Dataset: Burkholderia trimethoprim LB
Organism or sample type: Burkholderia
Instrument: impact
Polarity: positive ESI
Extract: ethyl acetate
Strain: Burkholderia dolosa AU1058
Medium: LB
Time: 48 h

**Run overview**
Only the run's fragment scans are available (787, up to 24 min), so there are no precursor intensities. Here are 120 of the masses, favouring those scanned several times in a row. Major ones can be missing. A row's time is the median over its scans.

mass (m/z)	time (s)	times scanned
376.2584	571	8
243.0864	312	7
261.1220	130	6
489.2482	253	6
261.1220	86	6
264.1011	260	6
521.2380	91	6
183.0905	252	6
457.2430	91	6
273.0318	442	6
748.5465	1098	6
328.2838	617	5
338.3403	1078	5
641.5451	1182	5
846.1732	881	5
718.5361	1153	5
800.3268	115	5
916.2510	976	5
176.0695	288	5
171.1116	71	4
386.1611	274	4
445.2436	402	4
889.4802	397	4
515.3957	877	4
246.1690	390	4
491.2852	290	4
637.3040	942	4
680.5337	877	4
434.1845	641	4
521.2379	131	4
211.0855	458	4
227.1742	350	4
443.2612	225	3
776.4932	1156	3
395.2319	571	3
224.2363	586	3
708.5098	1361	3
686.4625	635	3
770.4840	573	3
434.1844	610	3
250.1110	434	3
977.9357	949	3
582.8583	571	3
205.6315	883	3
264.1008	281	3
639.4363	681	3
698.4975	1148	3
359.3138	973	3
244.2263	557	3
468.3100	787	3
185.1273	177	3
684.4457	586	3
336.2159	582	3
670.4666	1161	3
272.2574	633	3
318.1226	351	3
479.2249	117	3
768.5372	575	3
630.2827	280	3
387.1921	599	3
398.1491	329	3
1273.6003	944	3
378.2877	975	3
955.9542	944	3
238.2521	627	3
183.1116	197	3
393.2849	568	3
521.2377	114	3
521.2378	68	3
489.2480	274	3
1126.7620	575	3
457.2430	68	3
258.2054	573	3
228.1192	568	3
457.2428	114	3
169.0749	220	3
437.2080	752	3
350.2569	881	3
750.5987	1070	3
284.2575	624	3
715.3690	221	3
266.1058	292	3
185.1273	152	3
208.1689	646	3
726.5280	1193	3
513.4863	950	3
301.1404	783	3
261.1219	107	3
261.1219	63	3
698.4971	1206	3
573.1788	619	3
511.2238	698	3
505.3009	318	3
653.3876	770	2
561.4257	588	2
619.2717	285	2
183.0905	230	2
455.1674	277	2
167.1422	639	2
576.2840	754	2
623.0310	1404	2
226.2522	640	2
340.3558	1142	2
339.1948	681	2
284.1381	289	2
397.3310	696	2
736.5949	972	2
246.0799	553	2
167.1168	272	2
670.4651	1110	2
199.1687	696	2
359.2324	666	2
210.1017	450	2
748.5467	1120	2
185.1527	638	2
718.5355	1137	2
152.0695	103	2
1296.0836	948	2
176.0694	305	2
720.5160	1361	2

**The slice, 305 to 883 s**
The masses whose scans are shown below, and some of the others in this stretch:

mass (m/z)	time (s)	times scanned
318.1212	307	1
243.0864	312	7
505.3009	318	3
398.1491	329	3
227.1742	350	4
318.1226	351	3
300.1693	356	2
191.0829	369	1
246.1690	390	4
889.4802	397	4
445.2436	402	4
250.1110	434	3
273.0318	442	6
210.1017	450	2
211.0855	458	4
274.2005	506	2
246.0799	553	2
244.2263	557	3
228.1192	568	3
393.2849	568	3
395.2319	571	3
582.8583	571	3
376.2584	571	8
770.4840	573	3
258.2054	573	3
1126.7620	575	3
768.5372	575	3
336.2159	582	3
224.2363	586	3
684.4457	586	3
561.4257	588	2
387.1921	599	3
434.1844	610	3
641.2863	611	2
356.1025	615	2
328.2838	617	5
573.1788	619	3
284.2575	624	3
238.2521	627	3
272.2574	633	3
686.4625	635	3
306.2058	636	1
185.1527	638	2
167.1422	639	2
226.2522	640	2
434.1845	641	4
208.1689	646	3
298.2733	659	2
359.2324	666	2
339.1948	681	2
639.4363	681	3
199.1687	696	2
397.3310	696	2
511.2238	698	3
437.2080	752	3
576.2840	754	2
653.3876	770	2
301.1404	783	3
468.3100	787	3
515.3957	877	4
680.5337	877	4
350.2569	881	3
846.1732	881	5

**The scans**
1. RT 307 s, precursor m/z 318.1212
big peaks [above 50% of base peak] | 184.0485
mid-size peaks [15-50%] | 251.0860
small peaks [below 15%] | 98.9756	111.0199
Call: Best ion formula, uncertain: C19H16N3O2+. A better scan would help confirm this. Confidence 0.53.

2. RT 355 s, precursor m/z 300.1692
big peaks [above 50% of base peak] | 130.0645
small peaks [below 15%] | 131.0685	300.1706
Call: Likely formula C17H21N3O2 ([M+H]+, ion C17H22N3O2+). Confidence 0.90.

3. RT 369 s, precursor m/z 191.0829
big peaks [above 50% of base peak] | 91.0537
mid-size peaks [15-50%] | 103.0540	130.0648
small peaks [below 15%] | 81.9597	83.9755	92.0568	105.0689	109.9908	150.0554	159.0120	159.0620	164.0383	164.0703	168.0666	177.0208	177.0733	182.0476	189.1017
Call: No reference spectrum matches. No formula scored well. Fragments with one fitting formula: 130.0648 C9H8N+, 103.0540 C8H7+, 91.0537 C7H7+. Often a marker: 130.0648 (indole methylene), 91.0537 (benzyl or tropylium); isomers are possible.

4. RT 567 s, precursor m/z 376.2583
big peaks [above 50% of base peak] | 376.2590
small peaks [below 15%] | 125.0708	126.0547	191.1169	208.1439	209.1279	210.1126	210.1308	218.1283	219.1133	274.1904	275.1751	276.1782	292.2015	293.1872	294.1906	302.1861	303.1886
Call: [M+H]+ of C21H33N3O3, probably CC(C)(C)C(=O)Nc1cc(NC(=O)C(C)(C)C)cc(NC(=O)C(C)(C)C)c1. Confidence 0.71.
Possible structures for C21H33N3O3 [M+H]+ (probability):
CC(C)(C)C(=O)Nc1cc(NC(=O)C(C)(C)C)cc(NC(=O)C(C)(C)C)c1 (0.71)
other (0.29)

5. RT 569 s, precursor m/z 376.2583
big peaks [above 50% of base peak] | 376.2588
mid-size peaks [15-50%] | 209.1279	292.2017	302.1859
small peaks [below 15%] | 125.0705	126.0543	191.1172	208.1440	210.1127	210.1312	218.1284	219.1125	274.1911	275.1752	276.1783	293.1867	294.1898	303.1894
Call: Assigned ions: 302.1859 C17H24N3O2+, 292.2017 C16H26N3O2+. [M+H]+ of C21H33N3O3, probably CC(C)(C)C(=O)Nc1cc(NC(=O)C(C)(C)C)cc(NC(=O)C(C)(C)C)c1. Confidence 0.71. Likely class: Benzene and substituted derivatives.
Possible structures for C21H33N3O3 [M+H]+ (probability):
CC(C)(C)C(=O)Nc1cc(NC(=O)C(C)(C)C)cc(NC(=O)C(C)(C)C)c1 (0.71)
other (0.29)

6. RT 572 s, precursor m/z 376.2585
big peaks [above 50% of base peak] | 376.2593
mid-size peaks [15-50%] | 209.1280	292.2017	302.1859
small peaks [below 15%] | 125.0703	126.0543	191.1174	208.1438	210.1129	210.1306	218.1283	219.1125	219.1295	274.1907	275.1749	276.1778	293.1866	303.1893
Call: Peaks explained: 302.1859 C17H24N3O2+, 292.2017 C16H26N3O2+, 275.1749 C16H23N2O2+, 209.1280 C11H17N2O2+. [M+H]+ of C21H33N3O3, probably CC(C)(C)C(=O)Nc1cc(NC(=O)C(C)(C)C)cc(NC(=O)C(C)(C)C)c1. Confidence 0.71.
Possible structures for C21H33N3O3 [M+H]+ (probability):
CC(C)(C)C(=O)Nc1cc(NC(=O)C(C)(C)C)cc(NC(=O)C(C)(C)C)c1 (0.71)
other (0.29)

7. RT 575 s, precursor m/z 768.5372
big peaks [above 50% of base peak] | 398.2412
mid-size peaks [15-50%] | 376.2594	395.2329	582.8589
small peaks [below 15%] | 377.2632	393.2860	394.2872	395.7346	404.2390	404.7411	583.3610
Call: Appears at about the same time as scan 4, and together they fit one molecule, C21H33N3O3, as [M+H]+ there and [2M+NH4]+ here. [2M+NH4]+ of C21H33N3O3; best candidate, uncertain: CC(C)(C)C(=O)Nc1cc(NC(=O)C(C)(C)C)cc(NC(=O)C(C)(C)C)c1. This ion alone may not settle the call. Confidence 0.62.

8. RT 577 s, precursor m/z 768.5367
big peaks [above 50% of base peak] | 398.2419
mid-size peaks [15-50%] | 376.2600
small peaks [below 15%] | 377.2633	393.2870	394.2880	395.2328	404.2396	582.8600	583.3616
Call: Comes out with scan 4, and together they fit one molecule, C21H33N3O3, as [M+H]+ there and [2M+NH4]+ here. So this ion is probably C42H70N7O6+.

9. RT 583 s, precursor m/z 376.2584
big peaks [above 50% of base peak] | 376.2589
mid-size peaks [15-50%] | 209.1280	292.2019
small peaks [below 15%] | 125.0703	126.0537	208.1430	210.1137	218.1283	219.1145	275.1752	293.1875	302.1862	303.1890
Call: [M+H]+ of C21H33N3O3, probably CC(C)(C)C(=O)Nc1cc(NC(=O)C(C)(C)C)cc(NC(=O)C(C)(C)C)c1. Confidence 0.71.
Possible structures for C21H33N3O3 [M+H]+ (probability):
CC(C)(C)C(=O)Nc1cc(NC(=O)C(C)(C)C)cc(NC(=O)C(C)(C)C)c1 (0.71)
other (0.29)

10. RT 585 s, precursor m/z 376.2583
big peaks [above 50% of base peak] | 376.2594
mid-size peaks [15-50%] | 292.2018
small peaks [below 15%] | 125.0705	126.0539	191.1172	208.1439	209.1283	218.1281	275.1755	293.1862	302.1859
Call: [M+H]+ of C21H33N3O3, probably CC(C)(C)C(=O)Nc1cc(NC(=O)C(C)(C)C)cc(NC(=O)C(C)(C)C)c1. Confidence 0.70. Likely class: Benzene and substituted derivatives.
Possible structures for C21H33N3O3 [M+H]+ (probability):
CC(C)(C)C(=O)Nc1cc(NC(=O)C(C)(C)C)cc(NC(=O)C(C)(C)C)c1 (0.70)
other (0.30)

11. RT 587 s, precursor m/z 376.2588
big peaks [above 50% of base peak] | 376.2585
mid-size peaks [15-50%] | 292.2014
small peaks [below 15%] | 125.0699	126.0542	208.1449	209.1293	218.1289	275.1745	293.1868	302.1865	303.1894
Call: Fragments: 292.2014 C16H26N3O2+, 275.1745 C16H23N2O2+. [M+H]+ of C21H33N3O3, probably CC(C)(C)C(=O)Nc1cc(NC(=O)C(C)(C)C)cc(NC(=O)C(C)(C)C)c1. Confidence 0.71. Likely class: Benzene and substituted derivatives.
Possible structures for C21H33N3O3 [M+H]+ (probability):
CC(C)(C)C(=O)Nc1cc(NC(=O)C(C)(C)C)cc(NC(=O)C(C)(C)C)c1 (0.71)
other (0.29)

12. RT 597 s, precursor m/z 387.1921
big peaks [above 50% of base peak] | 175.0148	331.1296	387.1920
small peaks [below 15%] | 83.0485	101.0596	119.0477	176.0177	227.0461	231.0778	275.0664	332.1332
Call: Fragment formulas: 331.1296 C15H24O6P+, 175.0148 C6H8O4P+, 83.0485 C5H7O+. Best ion formula, uncertain: C19H32O6P+. Confidence 0.66.
Possible structures for C19H31O6P [M+H]+ (probability):
CC(C)(C)c1ccc(OP2(=O)OCC(CO)(CO)CO2)c(C(C)(C)C)c1 (in silico) (0.18)
other (0.82)

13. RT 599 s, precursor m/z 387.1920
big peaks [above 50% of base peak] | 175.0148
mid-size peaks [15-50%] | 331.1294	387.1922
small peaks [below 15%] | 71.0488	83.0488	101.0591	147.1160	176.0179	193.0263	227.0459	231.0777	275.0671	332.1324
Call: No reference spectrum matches. Formula candidates: C24H28NaO3+, score 0.10. Losses from the precursor: C4H8 to 331.1294.

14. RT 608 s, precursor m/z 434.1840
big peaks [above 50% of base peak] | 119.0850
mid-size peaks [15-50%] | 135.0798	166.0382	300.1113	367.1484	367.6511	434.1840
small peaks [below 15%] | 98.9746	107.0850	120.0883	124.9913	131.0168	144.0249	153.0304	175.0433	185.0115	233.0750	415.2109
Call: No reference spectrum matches. No formula scored well. Fragments with one fitting formula: 119.0850 C9H11+, 107.0850 C8H11+.

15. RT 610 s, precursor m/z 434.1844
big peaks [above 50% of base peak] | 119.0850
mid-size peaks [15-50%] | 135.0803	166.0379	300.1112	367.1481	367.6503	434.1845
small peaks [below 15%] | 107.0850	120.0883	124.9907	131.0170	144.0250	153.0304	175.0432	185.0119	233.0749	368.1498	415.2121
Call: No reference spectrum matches. No formula scored well. Fragments with one fitting formula: 135.0803 C9H11O+, 119.0850 C9H11+, 107.0850 C8H11+.

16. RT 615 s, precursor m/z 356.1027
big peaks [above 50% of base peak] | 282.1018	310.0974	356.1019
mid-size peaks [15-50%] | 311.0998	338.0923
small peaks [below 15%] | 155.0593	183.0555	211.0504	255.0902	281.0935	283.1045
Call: Fragments: 310.0974 C20H12N3O+, 282.1018 C19H12N3+. [M+H]+ of C21H13N3O3; a weak lead is Pityriacitrin B, O=C(O)c1cc2c([nH]c3ccccc32)c(C(=O)c2c[nH]c3ccccc23)n1 or something close to it. Confidence 0.51.
Possible structures for C21H13N3O3 [M+H]+ (probability):
Pityriacitrin B, O=C(O)c1cc2c([nH]c3ccccc32)c(C(=O)c2c[nH]c3ccccc23)n1 (0.35)
O=C(O)c1cc2c([nH]c3ccccc32)c(=O)c(-c2c[nH]c3ccccc23)n1 (0.10)
other (0.55)

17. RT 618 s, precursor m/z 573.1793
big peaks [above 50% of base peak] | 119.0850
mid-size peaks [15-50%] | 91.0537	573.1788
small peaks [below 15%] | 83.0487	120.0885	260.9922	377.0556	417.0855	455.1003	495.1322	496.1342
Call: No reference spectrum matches. No formula scored well. Fragments with one fitting formula: 119.0850 C9H11+, 91.0537 C7H7+. Often a marker: 91.0537 (benzyl or tropylium); isomers are possible.

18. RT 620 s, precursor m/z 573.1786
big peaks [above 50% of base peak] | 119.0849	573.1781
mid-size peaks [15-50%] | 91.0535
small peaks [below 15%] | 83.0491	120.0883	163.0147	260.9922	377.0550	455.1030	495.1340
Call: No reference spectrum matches. No formula scored well. Fragments with one fitting formula: 119.0849 C9H11+, 91.0535 C7H7+. Often a marker: 91.0535 (benzyl or tropylium); isomers are possible.

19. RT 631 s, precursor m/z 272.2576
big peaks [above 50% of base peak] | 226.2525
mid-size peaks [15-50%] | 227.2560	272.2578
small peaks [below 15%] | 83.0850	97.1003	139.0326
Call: Fragment formulas: 226.2525 C15H32N+, 83.0850 C6H11+. [M+H]+ of C16H33NO2; a weak lead is 2-aminohexadecanoic acid, CCCCCCCCCCCCCCC(N)C(=O)O or something close to it. Confidence 0.53. Likely class: Carboxylic acids and derivatives.

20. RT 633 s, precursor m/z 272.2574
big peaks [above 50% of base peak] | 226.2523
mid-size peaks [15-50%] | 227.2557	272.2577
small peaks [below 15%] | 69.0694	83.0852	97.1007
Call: Peaks explained: 226.2523 C15H32N+, 83.0852 C6H11+. [M+H]+ of C16H33NO2; a weak lead is 2-aminohexadecanoic acid, CCCCCCCCCCCCCCC(N)C(=O)O or something close to it. Confidence 0.53. Likely class: Carboxylic acids and derivatives.

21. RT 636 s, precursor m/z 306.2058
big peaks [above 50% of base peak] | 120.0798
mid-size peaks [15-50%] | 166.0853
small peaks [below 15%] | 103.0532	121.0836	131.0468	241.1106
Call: Peaks explained: 166.0853 C9H12NO2+, 120.0798 C8H10N+, 103.0532 C8H7+. Likely formula C18H27NO3 ([M+H]+, ion C18H28NO3+). Confidence 0.98.

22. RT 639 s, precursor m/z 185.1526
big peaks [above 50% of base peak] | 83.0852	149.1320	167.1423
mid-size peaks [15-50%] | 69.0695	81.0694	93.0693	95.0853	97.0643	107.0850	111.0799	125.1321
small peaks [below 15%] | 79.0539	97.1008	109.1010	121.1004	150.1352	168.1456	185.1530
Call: Peaks explained: 167.1423 C11H19O+, 149.1320 C11H17+, 83.0852 C6H11+. [M+H]+ of C11H20O2; probably delta-Undecalactone, CCCCCCC1CCCC(=O)O1 or a near isomer. Confidence 0.74.
Possible structures (probability):
delta-Undecalactone, CCCCCCC1CCCC(=O)O1 as [M+H]+ (0.24)
3S-hydroxy-undecanoic acid, CCCCCCCCC(O)CC(=O)O as [M+H-H2O]+ (0.05)
gamma-Undecalactone, CCCCCCCC1CCC(=O)O1 as [M+H]+ (0.05)
CCCCCCC1(C)CCC(=O)O1 as [M+H]+ (0.04)
other (0.62)

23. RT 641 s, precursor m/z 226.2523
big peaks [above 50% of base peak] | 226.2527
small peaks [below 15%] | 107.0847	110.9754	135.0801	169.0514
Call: Ion formula C15H32N+; adduct and structure open. A better scan would help confirm this.

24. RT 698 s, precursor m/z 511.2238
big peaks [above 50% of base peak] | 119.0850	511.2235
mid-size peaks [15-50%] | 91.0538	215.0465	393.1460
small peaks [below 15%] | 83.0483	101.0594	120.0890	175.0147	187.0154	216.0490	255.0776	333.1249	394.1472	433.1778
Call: Fragment formulas: 215.0465 C9H12O4P+, 119.0850 C9H11+, 91.0538 C7H7+. Best ion formula, uncertain: C29H36O6P+. Confidence 0.78.
Possible structures for C29H35O6P [M+H]+ (probability):
CC(C)(c1ccccc1)c1ccc(OP2(=O)OCC(CO)(CO)CO2)c(C(C)(C)c2ccccc2)c1 (in silico) (0.10)
other (0.90)

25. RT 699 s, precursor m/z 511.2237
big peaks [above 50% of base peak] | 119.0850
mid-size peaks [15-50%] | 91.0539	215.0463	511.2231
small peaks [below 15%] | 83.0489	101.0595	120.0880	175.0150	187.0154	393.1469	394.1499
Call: Best ion formula, uncertain: C29H36O6P+. A better scan would help confirm this. Confidence 0.76.

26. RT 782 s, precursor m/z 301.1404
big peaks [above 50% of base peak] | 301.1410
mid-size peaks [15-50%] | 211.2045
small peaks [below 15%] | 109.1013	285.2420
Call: Best ion formula, uncertain: C16H22NaO4+. A better scan would help confirm this.

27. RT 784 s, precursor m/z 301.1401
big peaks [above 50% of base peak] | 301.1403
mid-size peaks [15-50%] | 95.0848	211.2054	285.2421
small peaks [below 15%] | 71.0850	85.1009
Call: Best ion formula, uncertain: C16H22NaO4+. A better scan would help confirm this.

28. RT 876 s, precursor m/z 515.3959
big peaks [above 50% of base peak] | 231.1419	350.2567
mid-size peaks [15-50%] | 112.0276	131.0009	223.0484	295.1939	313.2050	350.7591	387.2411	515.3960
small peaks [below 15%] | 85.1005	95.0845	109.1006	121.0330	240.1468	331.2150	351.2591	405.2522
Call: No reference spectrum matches. No formula scored well. Fragments with one fitting formula: 109.1006 C8H13+, 95.0845 C7H11+, 85.1005 C6H13+.

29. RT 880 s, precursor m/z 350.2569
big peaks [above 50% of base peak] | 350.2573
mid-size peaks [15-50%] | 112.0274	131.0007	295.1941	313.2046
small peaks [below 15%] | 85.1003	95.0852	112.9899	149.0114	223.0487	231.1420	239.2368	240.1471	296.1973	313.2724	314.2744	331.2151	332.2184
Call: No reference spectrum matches. No formula scored well. Fragments with one fitting formula: 95.0852 C7H11+, 85.1003 C6H13+.

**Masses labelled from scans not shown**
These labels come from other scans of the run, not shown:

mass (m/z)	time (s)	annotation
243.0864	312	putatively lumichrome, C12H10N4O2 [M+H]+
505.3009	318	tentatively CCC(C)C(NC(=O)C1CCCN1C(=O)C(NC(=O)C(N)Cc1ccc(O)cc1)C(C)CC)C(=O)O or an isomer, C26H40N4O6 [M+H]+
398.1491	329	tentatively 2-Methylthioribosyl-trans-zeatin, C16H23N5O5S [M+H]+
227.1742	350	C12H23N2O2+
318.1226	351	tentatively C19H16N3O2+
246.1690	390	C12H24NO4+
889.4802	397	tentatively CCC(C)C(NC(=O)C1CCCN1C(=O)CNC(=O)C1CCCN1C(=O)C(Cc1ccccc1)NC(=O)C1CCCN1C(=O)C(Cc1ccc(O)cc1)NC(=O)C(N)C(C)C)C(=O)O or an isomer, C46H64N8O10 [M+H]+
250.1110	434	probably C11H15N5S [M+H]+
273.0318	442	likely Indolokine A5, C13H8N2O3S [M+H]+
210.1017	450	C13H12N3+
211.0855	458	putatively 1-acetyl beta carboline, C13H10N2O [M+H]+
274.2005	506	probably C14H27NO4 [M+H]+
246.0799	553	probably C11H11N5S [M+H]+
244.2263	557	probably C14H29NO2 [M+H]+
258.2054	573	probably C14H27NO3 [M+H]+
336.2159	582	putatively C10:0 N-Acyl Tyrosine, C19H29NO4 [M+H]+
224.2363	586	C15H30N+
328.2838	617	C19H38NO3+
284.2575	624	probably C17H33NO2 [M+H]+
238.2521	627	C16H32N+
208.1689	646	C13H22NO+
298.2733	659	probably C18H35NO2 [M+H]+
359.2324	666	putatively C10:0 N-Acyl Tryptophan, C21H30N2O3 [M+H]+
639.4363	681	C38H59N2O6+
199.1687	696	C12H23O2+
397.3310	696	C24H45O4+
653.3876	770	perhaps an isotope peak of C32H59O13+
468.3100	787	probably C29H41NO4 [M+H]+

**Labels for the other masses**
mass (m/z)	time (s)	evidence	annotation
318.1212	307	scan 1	tentatively C19H16N3O2+
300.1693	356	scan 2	probably C17H21N3O2 [M+H]+
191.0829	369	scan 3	unknown
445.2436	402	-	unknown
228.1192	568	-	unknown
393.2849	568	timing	probably [M+NH4]+ of the molecule that gives 376.2584 (C21H33N3O3), usually a lab contaminant
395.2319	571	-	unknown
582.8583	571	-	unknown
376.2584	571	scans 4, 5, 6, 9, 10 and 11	likely CC(C)(C)C(=O)Nc1cc(NC(=O)C(C)(C)C)cc(NC(=O)C(C)(C)C)c1, C21H33N3O3 [M+H]+, usually a lab contaminant
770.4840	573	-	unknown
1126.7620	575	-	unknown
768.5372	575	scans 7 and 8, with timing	probably [2M+NH4]+ of the molecule that gives 376.2584 (C21H33N3O3), usually a lab contaminant
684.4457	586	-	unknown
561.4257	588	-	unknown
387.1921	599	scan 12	tentatively C19H32O6P+
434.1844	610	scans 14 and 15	unknown
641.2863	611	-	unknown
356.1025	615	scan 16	tentatively Pityriacitrin B or an isomer, C21H13N3O3 [M+H]+
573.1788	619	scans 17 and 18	unknown
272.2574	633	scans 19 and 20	tentatively 2-aminohexadecanoic acid or an isomer, C16H33NO2 [M+H]+
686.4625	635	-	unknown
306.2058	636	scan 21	probably C18H27NO3 [M+H]+
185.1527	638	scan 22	likely delta-Undecalactone or an isomer, C11H20O2 [M+H]+
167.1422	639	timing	probably [M+H-H2O]+ of the molecule that gives 185.1527 (likely delta-Undecalactone or an isomer)
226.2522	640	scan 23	probably C15H32N+
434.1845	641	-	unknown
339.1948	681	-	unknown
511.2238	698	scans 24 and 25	tentatively C29H36O6P+
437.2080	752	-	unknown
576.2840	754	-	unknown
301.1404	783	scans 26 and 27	tentatively C16H22NaO4+
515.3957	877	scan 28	unknown
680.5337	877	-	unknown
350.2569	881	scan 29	unknown
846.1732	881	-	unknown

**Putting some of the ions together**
- At 571 s, 3 masses probably come from one molecule, likely CC(C)(C)C(=O)Nc1cc(NC(=O)C(C)(C)C)cc(NC(=O)C(C)(C)C)c1 (C21H33N3O3), usually a lab contaminant: 376.2584 [M+H]+, 393.2849 [M+NH4]+ and 768.5372 [2M+NH4]+.
- At 638 s, 2 masses probably come from one molecule, likely delta-Undecalactone or an isomer (C11H20O2): 185.1527 [M+H]+ and 167.1422 [M+H-H2O]+.